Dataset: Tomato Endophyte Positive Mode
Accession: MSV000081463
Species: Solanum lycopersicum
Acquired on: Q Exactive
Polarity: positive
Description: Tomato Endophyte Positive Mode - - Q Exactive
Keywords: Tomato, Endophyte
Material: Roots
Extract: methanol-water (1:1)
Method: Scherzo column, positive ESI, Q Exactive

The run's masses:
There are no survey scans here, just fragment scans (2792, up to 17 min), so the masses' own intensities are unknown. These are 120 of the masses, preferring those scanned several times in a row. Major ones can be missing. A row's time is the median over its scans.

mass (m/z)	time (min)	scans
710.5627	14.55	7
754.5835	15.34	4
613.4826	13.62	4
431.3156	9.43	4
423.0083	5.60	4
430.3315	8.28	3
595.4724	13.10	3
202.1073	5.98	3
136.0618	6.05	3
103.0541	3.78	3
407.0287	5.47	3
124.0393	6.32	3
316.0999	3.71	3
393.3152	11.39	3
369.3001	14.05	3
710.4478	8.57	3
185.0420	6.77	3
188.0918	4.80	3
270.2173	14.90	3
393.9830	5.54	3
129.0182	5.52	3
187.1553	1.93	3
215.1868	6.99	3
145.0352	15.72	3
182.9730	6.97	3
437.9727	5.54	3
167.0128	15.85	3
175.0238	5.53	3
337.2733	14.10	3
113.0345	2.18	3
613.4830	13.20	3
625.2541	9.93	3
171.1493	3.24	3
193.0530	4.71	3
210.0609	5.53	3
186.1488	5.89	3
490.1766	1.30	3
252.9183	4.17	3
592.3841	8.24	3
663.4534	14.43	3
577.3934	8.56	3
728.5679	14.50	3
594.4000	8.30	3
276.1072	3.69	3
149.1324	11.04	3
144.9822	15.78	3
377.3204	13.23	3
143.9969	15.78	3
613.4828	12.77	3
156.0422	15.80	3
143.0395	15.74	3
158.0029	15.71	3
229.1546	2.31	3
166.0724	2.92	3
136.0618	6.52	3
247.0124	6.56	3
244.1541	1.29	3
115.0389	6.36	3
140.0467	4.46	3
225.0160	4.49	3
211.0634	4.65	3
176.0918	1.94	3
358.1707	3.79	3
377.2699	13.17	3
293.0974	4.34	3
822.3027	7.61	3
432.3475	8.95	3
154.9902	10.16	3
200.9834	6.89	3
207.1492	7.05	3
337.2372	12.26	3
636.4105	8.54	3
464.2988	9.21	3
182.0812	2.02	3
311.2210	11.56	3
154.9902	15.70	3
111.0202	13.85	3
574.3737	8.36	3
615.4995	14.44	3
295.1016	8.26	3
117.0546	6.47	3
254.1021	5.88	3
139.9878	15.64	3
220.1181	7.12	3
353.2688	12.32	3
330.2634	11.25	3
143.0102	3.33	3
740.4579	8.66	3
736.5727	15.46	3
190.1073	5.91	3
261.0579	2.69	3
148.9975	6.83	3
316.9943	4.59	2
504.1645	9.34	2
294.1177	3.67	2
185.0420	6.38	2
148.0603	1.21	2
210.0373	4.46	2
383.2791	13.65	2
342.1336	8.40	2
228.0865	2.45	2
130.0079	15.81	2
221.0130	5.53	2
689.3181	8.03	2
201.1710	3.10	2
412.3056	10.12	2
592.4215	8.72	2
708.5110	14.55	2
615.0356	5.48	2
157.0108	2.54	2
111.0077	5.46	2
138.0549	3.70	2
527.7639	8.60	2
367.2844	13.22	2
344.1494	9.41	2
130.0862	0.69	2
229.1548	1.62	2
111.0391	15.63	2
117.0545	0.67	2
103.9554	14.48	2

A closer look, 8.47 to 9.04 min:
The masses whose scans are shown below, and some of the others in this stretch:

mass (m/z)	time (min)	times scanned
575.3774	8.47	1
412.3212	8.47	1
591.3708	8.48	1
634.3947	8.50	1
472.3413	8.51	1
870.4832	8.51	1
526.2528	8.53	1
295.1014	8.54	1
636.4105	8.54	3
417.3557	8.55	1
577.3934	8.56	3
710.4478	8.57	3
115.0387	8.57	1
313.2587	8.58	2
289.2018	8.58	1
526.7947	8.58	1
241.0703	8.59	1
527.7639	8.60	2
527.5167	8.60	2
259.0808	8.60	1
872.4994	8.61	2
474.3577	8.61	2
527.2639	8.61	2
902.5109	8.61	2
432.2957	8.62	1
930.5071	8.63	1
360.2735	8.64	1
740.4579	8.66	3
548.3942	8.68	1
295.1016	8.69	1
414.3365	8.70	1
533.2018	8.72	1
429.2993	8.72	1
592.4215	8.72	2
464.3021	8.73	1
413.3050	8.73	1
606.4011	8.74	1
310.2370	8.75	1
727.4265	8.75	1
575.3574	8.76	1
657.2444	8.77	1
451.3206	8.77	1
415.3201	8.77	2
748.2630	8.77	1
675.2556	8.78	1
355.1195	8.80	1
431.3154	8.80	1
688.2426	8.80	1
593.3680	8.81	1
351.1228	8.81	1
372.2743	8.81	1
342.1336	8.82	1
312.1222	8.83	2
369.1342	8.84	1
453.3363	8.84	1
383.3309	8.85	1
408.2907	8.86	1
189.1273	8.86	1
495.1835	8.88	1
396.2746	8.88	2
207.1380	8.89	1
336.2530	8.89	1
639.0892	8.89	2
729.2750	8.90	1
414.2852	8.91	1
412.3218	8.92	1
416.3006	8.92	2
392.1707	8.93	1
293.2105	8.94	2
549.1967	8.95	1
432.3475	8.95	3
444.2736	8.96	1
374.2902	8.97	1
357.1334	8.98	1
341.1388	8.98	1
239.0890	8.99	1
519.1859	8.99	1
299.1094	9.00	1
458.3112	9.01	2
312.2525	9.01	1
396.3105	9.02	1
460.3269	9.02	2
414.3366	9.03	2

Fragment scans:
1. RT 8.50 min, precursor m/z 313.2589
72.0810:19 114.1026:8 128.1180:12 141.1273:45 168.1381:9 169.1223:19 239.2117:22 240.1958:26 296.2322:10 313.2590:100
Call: Best formula C16H32N4O2 as [M+H]+; not identified further.
Peak formulas, by exact mass:
- 313.2590 C16H33N4O2+ (precursor)
- 296.2322 C16H30N3O2+ (NH3 lost)
- 240.1958 C14H26NO2+ (C2H7N3 lost)
- 239.2117 C14H27N2O+ (C2H6N2O lost)
- 169.1223 C10H17O2+
- 168.1381 C10H18NO+
- 141.1273 C9H17O+
- 128.1180 C6H14N3+
- 114.1026 C5H12N3+
- 72.0810 C4H10N+

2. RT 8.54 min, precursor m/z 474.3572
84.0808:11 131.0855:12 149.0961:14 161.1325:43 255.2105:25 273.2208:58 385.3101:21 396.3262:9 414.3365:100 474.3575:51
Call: Composition C29H48NO4+; not identified further. Class: Steroids and steroid derivatives.
Peak formulas, by exact mass:
- 474.3575 C29H48NO4+ (precursor)
- 414.3365 C27H44NO2+ (C2H4O2 lost)
- 396.3262 C27H42NO+ (C2H6O3 lost)
- 385.3101 C26H41O2+ (C3H7NO2 lost)
- 273.2208 C19H29O+
- 255.2105 C19H27+
- 161.1325 C12H17+
- 149.0961 C10H13O+
- 131.0855 C10H11+
- 84.0808 C5H10N+

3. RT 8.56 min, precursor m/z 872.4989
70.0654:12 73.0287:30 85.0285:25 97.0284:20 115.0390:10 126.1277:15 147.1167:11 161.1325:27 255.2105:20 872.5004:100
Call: Likely formula C44H73NO16 ([M+H]+, ion C44H74NO16+). Class: Steroids and steroid derivatives.
Candidates for C44H73NO16 [M+H]+, with the chance of each:
- CC1CCC2(NC1)OC1CC3C4CCC5CC(OC6OC(CO)C(OC7OC(CO)C(O)C(OC8OCC(O)C(O)C8O)C7O)C(O)C6O)CCC5(C)C4CCC3(C)C1C2C 0.09
- CC1CCC2(NC1)OC1CC3C4CCC5CC(OC6OC(CO)C(OC7OC(CO)C(O)C(O)C7OC7OCC(O)C(O)C7O)C(O)C6O)CCC5(C)C4CCC3(C)C1C2C 0.05
- CC1CCC2(NC1)OC1CC3C4CCC5CC(OC6OC(CO)C(O)C(OC7OCC(O)C(O)C7O)C6OC6OC(CO)C(O)C(O)C6O)CCC5(C)C4CCC3(C)C1C2C (in silico) 0.03
- other 0.83
Peak formulas, by exact mass:
- 872.5004 C44H74NO16+ (precursor)
- 255.2105 C19H27+
- 161.1325 C12H17+
- 147.1167 C11H15+
- 126.1277 C8H16N+
- 115.0390 C5H7O3+
- 97.0284 C5H5O2+
- 85.0285 C4H5O2+
- 73.0287 C3H5O2+
- 70.0654 C4H8N+

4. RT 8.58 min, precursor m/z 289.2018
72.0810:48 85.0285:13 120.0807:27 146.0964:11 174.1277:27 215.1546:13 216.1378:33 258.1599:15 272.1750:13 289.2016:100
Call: Ion C16H25N4O+; neutral C16H24N4O, RDBE 7; structure open.
Peak formulas, by exact mass:
- 289.2016 C16H25N4O+ (precursor)
- 272.1750 C16H22N3O+ (NH3 lost)
- 258.1599 C15H20N3O+ (CH5N lost)
- 216.1378 C14H18NO+ (C2H7N3 lost)
- 215.1546 C14H19N2+ (C2H6N2O lost)
- 174.1277 C12H16N+
- 146.0964 C10H12N+
- 120.0807 C8H10N+
- 72.0810 C4H10N+

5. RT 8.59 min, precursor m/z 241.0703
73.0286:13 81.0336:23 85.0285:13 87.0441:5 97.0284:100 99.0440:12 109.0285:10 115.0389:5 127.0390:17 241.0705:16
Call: Composition C11H13O6+; not identified further.
Peak formulas, by exact mass:
- 241.0705 C11H13O6+ (precursor)
- 127.0390 C6H7O3+
- 115.0389 C5H7O3+
- 109.0285 C6H5O2+
- 99.0440 C5H7O2+
- 97.0284 C5H5O2+
- 87.0441 C4H7O2+
- 85.0285 C4H5O2+
- 81.0336 C5H5O+
- 73.0286 C3H5O2+

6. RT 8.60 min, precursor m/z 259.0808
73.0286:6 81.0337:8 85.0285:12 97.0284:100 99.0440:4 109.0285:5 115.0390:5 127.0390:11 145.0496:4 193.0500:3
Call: Composition C11H15O7+; not identified further.
Peak formulas, by exact mass:
- 127.0390 C6H7O3+
- 115.0390 C5H7O3+
- 109.0285 C6H5O2+
- 99.0440 C5H7O2+
- 97.0284 C5H5O2+
- 85.0285 C4H5O2+
- 81.0337 C5H5O+
- 73.0286 C3H5O2+

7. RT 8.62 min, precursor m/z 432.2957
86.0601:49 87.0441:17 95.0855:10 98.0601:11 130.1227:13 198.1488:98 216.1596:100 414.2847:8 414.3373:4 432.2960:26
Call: Tentative composition C22H42NO7+.
Peak formulas, by exact mass:
- 432.2960 C22H42NO7+ (precursor)
- 414.2847 C22H40NO6+ (H2O lost)
- 216.1596 C11H22NO3+
- 198.1488 C11H20NO2+
- 130.1227 C7H16NO+
- 98.0601 C5H8NO+
- 95.0855 C7H11+
- 87.0441 C4H7O2+
- 86.0601 C4H8NO+

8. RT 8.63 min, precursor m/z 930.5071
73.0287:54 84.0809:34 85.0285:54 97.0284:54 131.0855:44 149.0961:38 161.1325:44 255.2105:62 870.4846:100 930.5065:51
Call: Tentative composition C46H76NO18+.
Peak formulas, by exact mass:
- 930.5065 C46H76NO18+ (precursor)
- 870.4846 C44H72NO16+ (C2H4O2 lost)
- 255.2105 C19H27+
- 161.1325 C12H17+
- 149.0961 C10H13O+
- 131.0855 C10H11+
- 97.0284 C5H5O2+
- 85.0285 C4H5O2+
- 84.0809 C5H10N+
- 73.0287 C3H5O2+

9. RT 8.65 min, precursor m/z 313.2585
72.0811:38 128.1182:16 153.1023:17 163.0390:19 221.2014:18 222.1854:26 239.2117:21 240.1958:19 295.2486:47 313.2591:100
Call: Ion C16H33N4O2+; neutral C16H32N4O2, RDBE 3; structure open.
Peak formulas, by exact mass:
- 313.2591 C16H33N4O2+ (precursor)
- 295.2486 C16H31N4O+ (H2O lost)
- 240.1958 C14H26NO2+ (C2H7N3 lost)
- 239.2117 C14H27N2O+ (C2H6N2O lost)
- 222.1854 C14H24NO+ (C2H9N3O lost)
- 221.2014 C14H25N2+ (C2H8N2O2 lost)
- 153.1023 C8H13N2O+
- 128.1182 C6H14N3+
- 72.0811 C4H10N+

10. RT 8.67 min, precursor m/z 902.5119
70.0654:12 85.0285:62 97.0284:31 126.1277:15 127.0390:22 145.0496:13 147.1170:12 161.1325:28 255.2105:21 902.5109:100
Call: Likely formula C45H75NO17 ([M+H]+, ion C45H76NO17+).
Candidates for C45H75NO17 [M+H]+, with the chance of each:
- CC1CCC2(NC1)OC1CC3C4CCC5CC(OC6OC(CO)C(OC7OC(CO)C(O)C(O)C7OC7OC(CO)C(O)C(O)C7O)C(O)C6O)CCC5(C)C4CCC3(C)C1C2C 0.27
- CC1CCC2(NC1)OC1CC3C4CCC5CC(OC6OC(CO)C(O)C(OC7OC(CO)C(O)C(O)C7O)C6OC6OC(CO)C(O)C(O)C6O)CCC5(C)C4CCC3(C)C1C2C (in silico) 0.05
- other 0.68
Peak formulas, by exact mass:
- 902.5109 C45H76NO17+ (precursor)
- 255.2105 C19H27+
- 161.1325 C12H17+
- 147.1170 C11H15+
- 145.0496 C6H9O4+
- 127.0390 C6H7O3+
- 126.1277 C8H16N+
- 97.0284 C5H5O2+
- 85.0285 C4H5O2+
- 70.0654 C4H8N+

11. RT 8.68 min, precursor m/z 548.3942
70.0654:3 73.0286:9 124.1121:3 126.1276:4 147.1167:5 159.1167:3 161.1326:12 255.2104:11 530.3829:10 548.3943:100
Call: Composition C32H54NO6+; not identified further. Class: Steroids and steroid derivatives.
Peak formulas, by exact mass:
- 548.3943 C32H54NO6+ (precursor)
- 530.3829 C32H52NO5+ (H2O lost)
- 255.2104 C19H27+
- 161.1326 C12H17+
- 159.1167 C12H15+
- 147.1167 C11H15+
- 126.1276 C8H16N+
- 124.1121 C8H14N+
- 73.0286 C3H5O2+
- 70.0654 C4H8N+

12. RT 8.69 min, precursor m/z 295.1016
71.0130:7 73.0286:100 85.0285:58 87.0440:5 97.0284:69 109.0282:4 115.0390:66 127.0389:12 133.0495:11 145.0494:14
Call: Composition C11H19O9+; not identified further.
Peak formulas, by exact mass:
- 145.0494 C6H9O4+
- 133.0495 C5H9O4+
- 127.0389 C6H7O3+
- 115.0390 C5H7O3+
- 97.0284 C5H5O2+
- 87.0440 C4H7O2+
- 85.0285 C4H5O2+
- 73.0286 C3H5O2+
- 71.0130 C3H3O2+

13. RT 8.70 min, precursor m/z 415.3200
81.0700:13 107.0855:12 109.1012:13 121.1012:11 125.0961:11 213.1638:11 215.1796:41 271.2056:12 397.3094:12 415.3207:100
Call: Composition C27H43O3+; not identified further. May be an in-source fragment.
Peak formulas, by exact mass:
- 415.3207 C27H43O3+ (precursor)
- 397.3094 C27H41O2+ (H2O lost)
- 271.2056 C19H27O+
- 215.1796 C16H23+
- 213.1638 C16H21+
- 125.0961 C8H13O+
- 121.1012 C9H13+
- 109.1012 C8H13+
- 107.0855 C8H11+
- 81.0700 C6H9+

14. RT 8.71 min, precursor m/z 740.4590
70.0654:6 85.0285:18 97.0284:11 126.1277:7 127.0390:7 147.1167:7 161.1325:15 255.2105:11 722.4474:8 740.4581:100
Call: Likely formula C39H65NO12 ([M+H]+, ion C39H66NO12+). Class: Steroids and steroid derivatives.
Peak formulas, by exact mass:
- 740.4581 C39H66NO12+ (precursor)
- 722.4474 C39H64NO11+ (H2O lost)
- 255.2105 C19H27+
- 161.1325 C12H17+
- 147.1167 C11H15+
- 127.0390 C6H7O3+
- 126.1277 C8H16N+
- 97.0284 C5H5O2+
- 85.0285 C4H5O2+
- 70.0654 C4H8N+

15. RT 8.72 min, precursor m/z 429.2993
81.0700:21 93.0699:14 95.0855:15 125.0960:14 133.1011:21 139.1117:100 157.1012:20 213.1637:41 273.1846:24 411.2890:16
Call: Composition C27H41O4+; not identified further.
Peak formulas, by exact mass:
- 411.2890 C27H39O3+ (H2O lost)
- 273.1846 C18H25O2+
- 213.1637 C16H21+
- 157.1012 C12H13+
- 139.1117 C9H15O+
- 133.1011 C10H13+
- 125.0960 C8H13O+
- 95.0855 C7H11+
- 93.0699 C7H9+
- 81.0700 C6H9+

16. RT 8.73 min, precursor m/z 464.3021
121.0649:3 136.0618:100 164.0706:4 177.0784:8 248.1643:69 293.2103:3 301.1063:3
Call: Tentative composition C26H42NO6+. A better scan would help confirm this.

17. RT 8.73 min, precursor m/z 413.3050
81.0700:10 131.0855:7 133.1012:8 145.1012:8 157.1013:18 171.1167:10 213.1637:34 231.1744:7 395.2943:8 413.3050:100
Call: Composition C27H41O3+; not identified further.
Peak formulas, by exact mass:
- 413.3050 C27H41O3+ (precursor)
- 395.2943 C27H39O2+ (H2O lost)
- 231.1744 C16H23O+
- 213.1637 C16H21+
- 171.1167 C13H15+
- 157.1013 C12H13+
- 145.1012 C11H13+
- 133.1012 C10H13+
- 131.0855 C10H11+
- 81.0700 C6H9+

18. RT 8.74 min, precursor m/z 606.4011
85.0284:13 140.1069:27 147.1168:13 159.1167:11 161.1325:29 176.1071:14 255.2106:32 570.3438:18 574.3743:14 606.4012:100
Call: Likely formula C34H55NO8 ([M+H]+, ion C34H56NO8+).
Peak formulas, by exact mass:
- 606.4012 C34H56NO8+ (precursor)
- 574.3743 C33H52NO7+ (CH4O lost)
- 255.2106 C19H27+
- 176.1071 C11H14NO+
- 161.1325 C12H17+
- 159.1167 C12H15+
- 147.1168 C11H15+
- 140.1069 C8H14NO+
- 85.0284 C4H5O2+

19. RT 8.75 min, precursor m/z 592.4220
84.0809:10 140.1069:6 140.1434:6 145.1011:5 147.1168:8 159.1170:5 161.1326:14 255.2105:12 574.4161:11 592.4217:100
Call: Likely formula C34H57NO7 ([M+H]+, ion C34H58NO7+). Class: Steroids and steroid derivatives.
Candidates for C34H57NO7 [M+H]+, with the chance of each:
- CC1CCC2(OC3CC4C5CCC6CC(OC7OC(CO)C(O)C(O)C7O)CCC6(C)C5CCC4(C)C3C2C)N(C)C1 (in silico) 0.17
- other 0.83
Peak formulas, by exact mass:
- 592.4217 C34H58NO7+ (precursor)
- 255.2105 C19H27+
- 161.1326 C12H17+
- 159.1170 C12H15+
- 147.1168 C11H15+
- 145.1011 C11H13+
- 140.1434 C9H18N+
- 140.1069 C8H14NO+
- 84.0809 C5H10N+

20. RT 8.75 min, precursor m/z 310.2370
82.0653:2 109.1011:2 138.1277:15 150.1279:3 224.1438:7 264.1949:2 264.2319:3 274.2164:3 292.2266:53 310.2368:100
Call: Composition C18H32NO3+; not identified further.
Peak formulas, by exact mass:
- 310.2368 C18H32NO3+ (precursor)
- 292.2266 C18H30NO2+ (H2O lost)
- 274.2164 C18H28NO+ (2 H2O lost)
- 264.2319 C17H30NO+ (CH2O2 lost)
- 150.1279 C10H16N+
- 138.1277 C9H16N+
- 109.1011 C8H13+

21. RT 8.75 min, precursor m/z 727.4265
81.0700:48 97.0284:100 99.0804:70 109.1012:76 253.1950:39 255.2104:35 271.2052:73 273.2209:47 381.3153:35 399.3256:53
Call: Tentative composition C38H63O13+. Class: Steroids and steroid derivatives.
Peak formulas, by exact mass:
- 399.3256 C27H43O2+
- 381.3153 C27H41O+
- 273.2209 C19H29O+
- 271.2052 C19H27O+
- 255.2104 C19H27+
- 253.1950 C19H25+
- 109.1012 C8H13+
- 99.0804 C6H11O+
- 97.0284 C5H5O2+
- 81.0700 C6H9+

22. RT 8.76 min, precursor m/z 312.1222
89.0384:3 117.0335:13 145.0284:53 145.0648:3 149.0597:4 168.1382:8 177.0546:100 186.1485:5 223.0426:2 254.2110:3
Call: Composition C18H18NO4+; not identified further.
Peak formulas, by exact mass:
- 177.0546 C10H9O3+
- 145.0284 C9H5O2+
- 117.0335 C8H5O+

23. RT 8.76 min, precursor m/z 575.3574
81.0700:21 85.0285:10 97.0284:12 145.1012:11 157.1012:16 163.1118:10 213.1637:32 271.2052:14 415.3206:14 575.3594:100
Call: Precursor ion composition C33H51O8+; no structure assigned.
Peak formulas, by exact mass:
- 575.3594 C33H51O8+ (precursor)
- 415.3206 C27H43O3+
- 271.2052 C19H27O+
- 213.1637 C16H21+
- 163.1118 C11H15O+
- 157.1012 C12H13+
- 145.1012 C11H13+
- 97.0284 C5H5O2+
- 85.0285 C4H5O2+
- 81.0700 C6H9+

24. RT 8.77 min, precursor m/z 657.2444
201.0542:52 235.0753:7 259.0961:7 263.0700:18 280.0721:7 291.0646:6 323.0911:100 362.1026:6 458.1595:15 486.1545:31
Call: Likely formula C36H36N2O10 ([M+H]+, ion C36H37N2O10+).
Candidates for C36H36N2O10 [M+H]+, with the chance of each:
- COc1cc(C2c3cc(O)c(OC)cc3C=C(C(=O)NCC(O)c3ccc(O)cc3)C2C(=O)NCC(O)c2ccc(O)cc2)ccc1O (in silico) 0.09
- COc1cc(C2Oc3c(OC)cc(C=CC(=O)NCC(O)c4ccc(O)cc4)cc3C2C(=O)NCC(O)c2ccc(O)cc2)ccc1O (in silico) 0.04
- other 0.87
Peak formulas, by exact mass:
- 486.1545 C28H24NO7+
- 458.1595 C27H24NO6+
- 362.1026 C21H16NO5+
- 323.0911 C19H15O5+
- 291.0646 C18H11O4+
- 263.0700 C17H11O3+
- 259.0961 C15H15O4+
- 235.0753 C16H11O2+
- 201.0542 C12H9O3+

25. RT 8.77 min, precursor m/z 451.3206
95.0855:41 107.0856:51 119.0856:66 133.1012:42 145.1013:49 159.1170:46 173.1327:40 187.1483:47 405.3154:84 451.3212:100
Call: Composition C30H43O3+; not identified further.
Peak formulas, by exact mass:
- 451.3212 C30H43O3+ (precursor)
- 405.3154 C29H41O+ (CH2O2 lost)
- 187.1483 C14H19+
- 173.1327 C13H17+
- 159.1170 C12H15+
- 145.1013 C11H13+
- 133.1012 C10H13+
- 119.0856 C9H11+
- 107.0856 C8H11+
- 95.0855 C7H11+

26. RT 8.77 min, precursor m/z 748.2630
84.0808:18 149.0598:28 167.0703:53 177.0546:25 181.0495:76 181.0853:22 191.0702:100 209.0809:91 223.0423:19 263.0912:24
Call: Small ions: 84.0808 C5H10N+. Often a marker: 84.0808 (lysine or pipecolate immonium); isomers are possible. Formula candidates: C32H46NO19+, score 0.26. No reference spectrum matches.

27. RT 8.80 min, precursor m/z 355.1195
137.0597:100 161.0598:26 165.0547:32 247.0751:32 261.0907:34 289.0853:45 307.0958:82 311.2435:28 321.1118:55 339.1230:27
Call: No confident formula. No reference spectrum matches.

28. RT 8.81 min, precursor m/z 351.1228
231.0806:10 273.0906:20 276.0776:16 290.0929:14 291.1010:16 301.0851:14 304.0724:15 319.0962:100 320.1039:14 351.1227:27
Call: Composition C21H19O5+; not identified further.
Peak formulas, by exact mass:
- 351.1227 C21H19O5+ (precursor)
- 320.1039 C20H16O4+•
- 319.0962 C20H15O4+ (CH4O lost)
- 304.0724 C19H12O4+•
- 301.0851 C20H13O3+
- 291.1010 C19H15O3+ (C2H4O2 lost)
- 290.0929 C19H14O3+•
- 276.0776 C18H12O3+•
- 273.0906 C19H13O2+ (C2H6O3 lost)
- 231.0806 C17H11O+

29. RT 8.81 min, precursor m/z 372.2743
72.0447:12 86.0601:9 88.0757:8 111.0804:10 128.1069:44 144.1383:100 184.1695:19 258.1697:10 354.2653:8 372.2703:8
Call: Likely formula C20H37NO5 ([M+H]+, ion C20H38NO5+).
Peak formulas, by exact mass:
- 372.2703 C20H38NO5+ (precursor)
- 354.2653 C20H36NO4+ (H2O lost)
- 258.1697 C13H24NO4+
- 184.1695 C11H22NO+
- 144.1383 C8H18NO+
- 128.1069 C7H14NO+
- 111.0804 C7H11O+
- 88.0757 C4H10NO+
- 86.0601 C4H8NO+
- 72.0447 C3H6NO+

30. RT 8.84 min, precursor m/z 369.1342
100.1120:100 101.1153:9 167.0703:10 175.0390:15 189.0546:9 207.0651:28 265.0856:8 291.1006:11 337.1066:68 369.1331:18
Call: Composition C21H21O6+; not identified further.
Candidates for C21H20O6 [M+H]+, with the chance of each:
- COc1cc(C=CC(=O)CC(=O)C=Cc2ccc(O)cc2)cc(OC)c1O 0.23
- other 0.77
Peak formulas, by exact mass:
- 369.1331 C21H21O6+ (precursor)
- 337.1066 C20H17O5+ (CH4O lost)
- 291.1006 C19H15O3+ (C2H6O3 lost)
- 265.0856 C17H13O3+
- 207.0651 C11H11O4+
- 189.0546 C11H9O3+
- 175.0390 C10H7O3+
- 167.0703 C9H11O3+

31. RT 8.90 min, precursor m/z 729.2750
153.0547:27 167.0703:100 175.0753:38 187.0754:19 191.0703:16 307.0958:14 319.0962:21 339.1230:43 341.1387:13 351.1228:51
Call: Likely formula C37H44O15 ([M+H]+, ion C37H45O15+).
Peak formulas, by exact mass:
- 351.1228 C21H19O5+
- 341.1387 C20H21O5+
- 339.1230 C20H19O5+
- 319.0962 C20H15O4+
- 307.0958 C19H15O4+
- 191.0703 C11H11O3+
- 187.0754 C12H11O2+
- 175.0753 C11H11O2+
- 167.0703 C9H11O3+
- 153.0547 C8H9O3+

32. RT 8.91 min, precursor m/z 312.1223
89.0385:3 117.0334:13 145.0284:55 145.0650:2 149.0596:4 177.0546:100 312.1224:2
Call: Composition C18H18NO4+; not identified further.
Peak formulas, by exact mass:
- 312.1224 C18H18NO4+ (precursor)
- 177.0546 C10H9O3+
- 149.0596 C9H9O2+
- 145.0284 C9H5O2+
- 117.0334 C8H5O+

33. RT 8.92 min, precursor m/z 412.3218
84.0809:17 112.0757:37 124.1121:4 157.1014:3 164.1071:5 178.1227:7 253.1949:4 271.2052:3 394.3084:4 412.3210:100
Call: Composition C27H42NO2+; not identified further. Class: Steroids and steroid derivatives.
Peak formulas, by exact mass:
- 412.3210 C27H42NO2+ (precursor)
- 271.2052 C19H27O+
- 253.1949 C19H25+
- 178.1227 C11H16NO+
- 164.1071 C10H14NO+
- 157.1014 C12H13+
- 124.1121 C8H14N+
- 112.0757 C6H10NO+
- 84.0809 C5H10N+

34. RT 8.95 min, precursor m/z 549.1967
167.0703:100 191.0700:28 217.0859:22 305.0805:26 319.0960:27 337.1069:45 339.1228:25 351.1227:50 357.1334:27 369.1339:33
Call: Precursor loses C6H12O6 to 369.1339. No confident formula. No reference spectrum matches.

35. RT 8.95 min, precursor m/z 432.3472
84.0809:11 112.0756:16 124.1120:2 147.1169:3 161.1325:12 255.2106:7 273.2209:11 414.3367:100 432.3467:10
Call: Likely formula C27H45NO3 ([M+H]+, ion C27H46NO3+). Class: Steroids and steroid derivatives.
Candidates for C27H45NO3 [M+H]+, with the chance of each:
- CC1CNC2(OC3CC4C5CCC6CC(O)CCC6(C)C5CCC4(C)C3C2C)C(O)C1 0.10
- other 0.90
Peak formulas, by exact mass:
- 432.3467 C27H46NO3+ (precursor)
- 414.3367 C27H44NO2+ (H2O lost)
- 273.2209 C19H29O+
- 255.2106 C19H27+
- 161.1325 C12H17+
- 112.0756 C6H10NO+
- 84.0809 C5H10N+

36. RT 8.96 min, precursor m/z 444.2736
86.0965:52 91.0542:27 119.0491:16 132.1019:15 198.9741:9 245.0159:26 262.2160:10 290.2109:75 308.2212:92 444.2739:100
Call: Tentative composition C26H38NO5+.
Peak formulas, by exact mass:
- 444.2739 C26H38NO5+ (precursor)
- 308.2212 C18H30NO3+
- 290.2109 C18H28NO2+
- 262.2160 C17H28NO+
- 132.1019 C6H14NO2+
- 119.0491 C8H7O+
- 91.0542 C7H7+
- 86.0965 C5H12N+

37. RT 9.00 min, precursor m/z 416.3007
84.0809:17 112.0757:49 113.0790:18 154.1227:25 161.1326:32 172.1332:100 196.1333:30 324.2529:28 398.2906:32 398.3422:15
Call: Tentative composition C22H42NO6+. This ion alone may not settle the call.
Peak formulas, by exact mass:
- 398.2906 C22H40NO5+ (H2O lost)
- 324.2529 C19H34NO3+ (C3H8O3 lost)
- 196.1333 C11H18NO2+
- 172.1332 C9H18NO2+
- 161.1326 C12H17+
- 154.1227 C9H16NO+
- 112.0757 C6H10NO+
- 84.0809 C5H10N+

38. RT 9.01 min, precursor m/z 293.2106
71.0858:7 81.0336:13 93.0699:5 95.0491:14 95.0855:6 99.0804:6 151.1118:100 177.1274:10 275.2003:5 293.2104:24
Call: Composition C18H29O3+; not identified further.
Peak formulas, by exact mass:
- 293.2104 C18H29O3+ (precursor)
- 275.2003 C18H27O2+ (H2O lost)
- 177.1274 C12H17O+
- 151.1118 C10H15O+
- 99.0804 C6H11O+
- 95.0855 C7H11+
- 95.0491 C6H7O+
- 93.0699 C7H9+
- 81.0336 C5H5O+
- 71.0858 C5H11+

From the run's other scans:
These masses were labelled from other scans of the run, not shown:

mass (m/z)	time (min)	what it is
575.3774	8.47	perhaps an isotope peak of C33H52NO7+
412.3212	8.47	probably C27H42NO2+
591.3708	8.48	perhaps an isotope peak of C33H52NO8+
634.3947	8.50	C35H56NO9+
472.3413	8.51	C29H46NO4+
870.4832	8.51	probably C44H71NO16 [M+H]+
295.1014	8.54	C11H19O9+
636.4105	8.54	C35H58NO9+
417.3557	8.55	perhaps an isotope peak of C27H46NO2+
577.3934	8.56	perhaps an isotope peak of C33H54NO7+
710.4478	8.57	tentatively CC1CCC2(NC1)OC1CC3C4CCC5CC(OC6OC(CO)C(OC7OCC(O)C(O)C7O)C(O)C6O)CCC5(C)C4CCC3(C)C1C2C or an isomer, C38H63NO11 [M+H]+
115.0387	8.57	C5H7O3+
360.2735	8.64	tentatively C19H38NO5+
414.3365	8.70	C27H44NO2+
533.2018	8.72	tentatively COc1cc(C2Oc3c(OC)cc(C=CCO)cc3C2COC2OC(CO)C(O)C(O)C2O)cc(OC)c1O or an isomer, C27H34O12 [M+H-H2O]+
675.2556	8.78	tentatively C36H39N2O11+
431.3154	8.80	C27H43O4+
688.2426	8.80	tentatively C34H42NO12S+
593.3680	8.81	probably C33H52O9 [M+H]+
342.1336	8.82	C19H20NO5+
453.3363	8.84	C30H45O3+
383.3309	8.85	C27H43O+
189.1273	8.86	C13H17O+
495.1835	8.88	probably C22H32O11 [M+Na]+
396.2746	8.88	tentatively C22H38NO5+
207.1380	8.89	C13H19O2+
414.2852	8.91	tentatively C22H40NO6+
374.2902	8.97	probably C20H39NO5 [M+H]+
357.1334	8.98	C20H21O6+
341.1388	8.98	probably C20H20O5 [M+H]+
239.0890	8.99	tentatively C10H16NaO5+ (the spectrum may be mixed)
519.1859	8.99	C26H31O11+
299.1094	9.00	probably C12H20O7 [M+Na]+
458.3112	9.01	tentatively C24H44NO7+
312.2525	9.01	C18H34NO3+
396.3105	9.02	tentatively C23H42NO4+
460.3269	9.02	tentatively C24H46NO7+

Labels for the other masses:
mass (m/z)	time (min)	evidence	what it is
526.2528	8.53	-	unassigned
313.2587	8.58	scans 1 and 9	probably C16H32N4O2 [M+H]+
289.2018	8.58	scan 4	C16H25N4O+
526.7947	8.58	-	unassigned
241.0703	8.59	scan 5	C11H13O6+
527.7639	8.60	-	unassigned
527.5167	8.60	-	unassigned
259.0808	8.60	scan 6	C11H15O7+
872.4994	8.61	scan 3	probably C44H73NO16 [M+H]+
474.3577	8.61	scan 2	C29H48NO4+
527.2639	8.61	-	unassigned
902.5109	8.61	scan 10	probably C45H75NO17 [M+H]+
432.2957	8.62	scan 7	tentatively C22H42NO7+
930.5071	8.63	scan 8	tentatively C46H76NO18+
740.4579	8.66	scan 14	probably C39H65NO12 [M+H]+
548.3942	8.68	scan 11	C32H54NO6+
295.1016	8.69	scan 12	C11H19O9+
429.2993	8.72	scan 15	C27H41O4+
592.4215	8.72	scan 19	probably C34H57NO7 [M+H]+
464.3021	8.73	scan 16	tentatively C26H42NO6+
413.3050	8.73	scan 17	C27H41O3+
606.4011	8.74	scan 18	probably C34H55NO8 [M+H]+
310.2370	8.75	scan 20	C18H32NO3+
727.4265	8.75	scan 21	tentatively C38H63O13+
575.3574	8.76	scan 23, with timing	probably [M+H-H2O]+ of the molecule that gives 593.3680 (C33H52O9)
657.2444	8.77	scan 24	probably C36H36N2O10 [M+H]+
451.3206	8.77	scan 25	C30H43O3+
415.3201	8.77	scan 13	C27H43O3+
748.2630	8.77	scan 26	unassigned
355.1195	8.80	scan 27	unassigned
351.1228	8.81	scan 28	C21H19O5+
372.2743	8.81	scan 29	probably C20H37NO5 [M+H]+
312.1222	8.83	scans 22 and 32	C18H18NO4+
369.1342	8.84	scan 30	C21H21O6+
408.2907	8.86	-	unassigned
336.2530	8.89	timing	probably [M+H-2H2O]+ of the molecule that gives 372.2743 (C20H37NO5)
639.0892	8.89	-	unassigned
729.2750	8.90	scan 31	probably C37H44O15 [M+H]+
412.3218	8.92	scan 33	C27H42NO2+
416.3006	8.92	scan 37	tentatively C22H42NO6+
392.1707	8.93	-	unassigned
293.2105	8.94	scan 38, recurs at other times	C18H29O3+ (perhaps background, or a peak's tail)
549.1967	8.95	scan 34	unassigned
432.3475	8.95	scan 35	probably C27H45NO3 [M+H]+
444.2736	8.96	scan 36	tentatively C26H38NO5+
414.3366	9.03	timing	probably [M+H-H2O]+ of the molecule that gives 432.3475 (C27H45NO3)

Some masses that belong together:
- At 8.81 min, 2 masses probably come from one molecule, C33H52O9: 593.3680 [M+H]+ and 575.3574 [M+H-H2O]+.
- At 8.81 min, 2 masses probably come from one molecule, C20H37NO5: 372.2743 [M+H]+ and 336.2530 [M+H-2H2O]+.
- At 8.95 min, 2 masses probably come from one molecule, C27H45NO3: 432.3475 [M+H]+ and 414.3366 [M+H-H2O]+.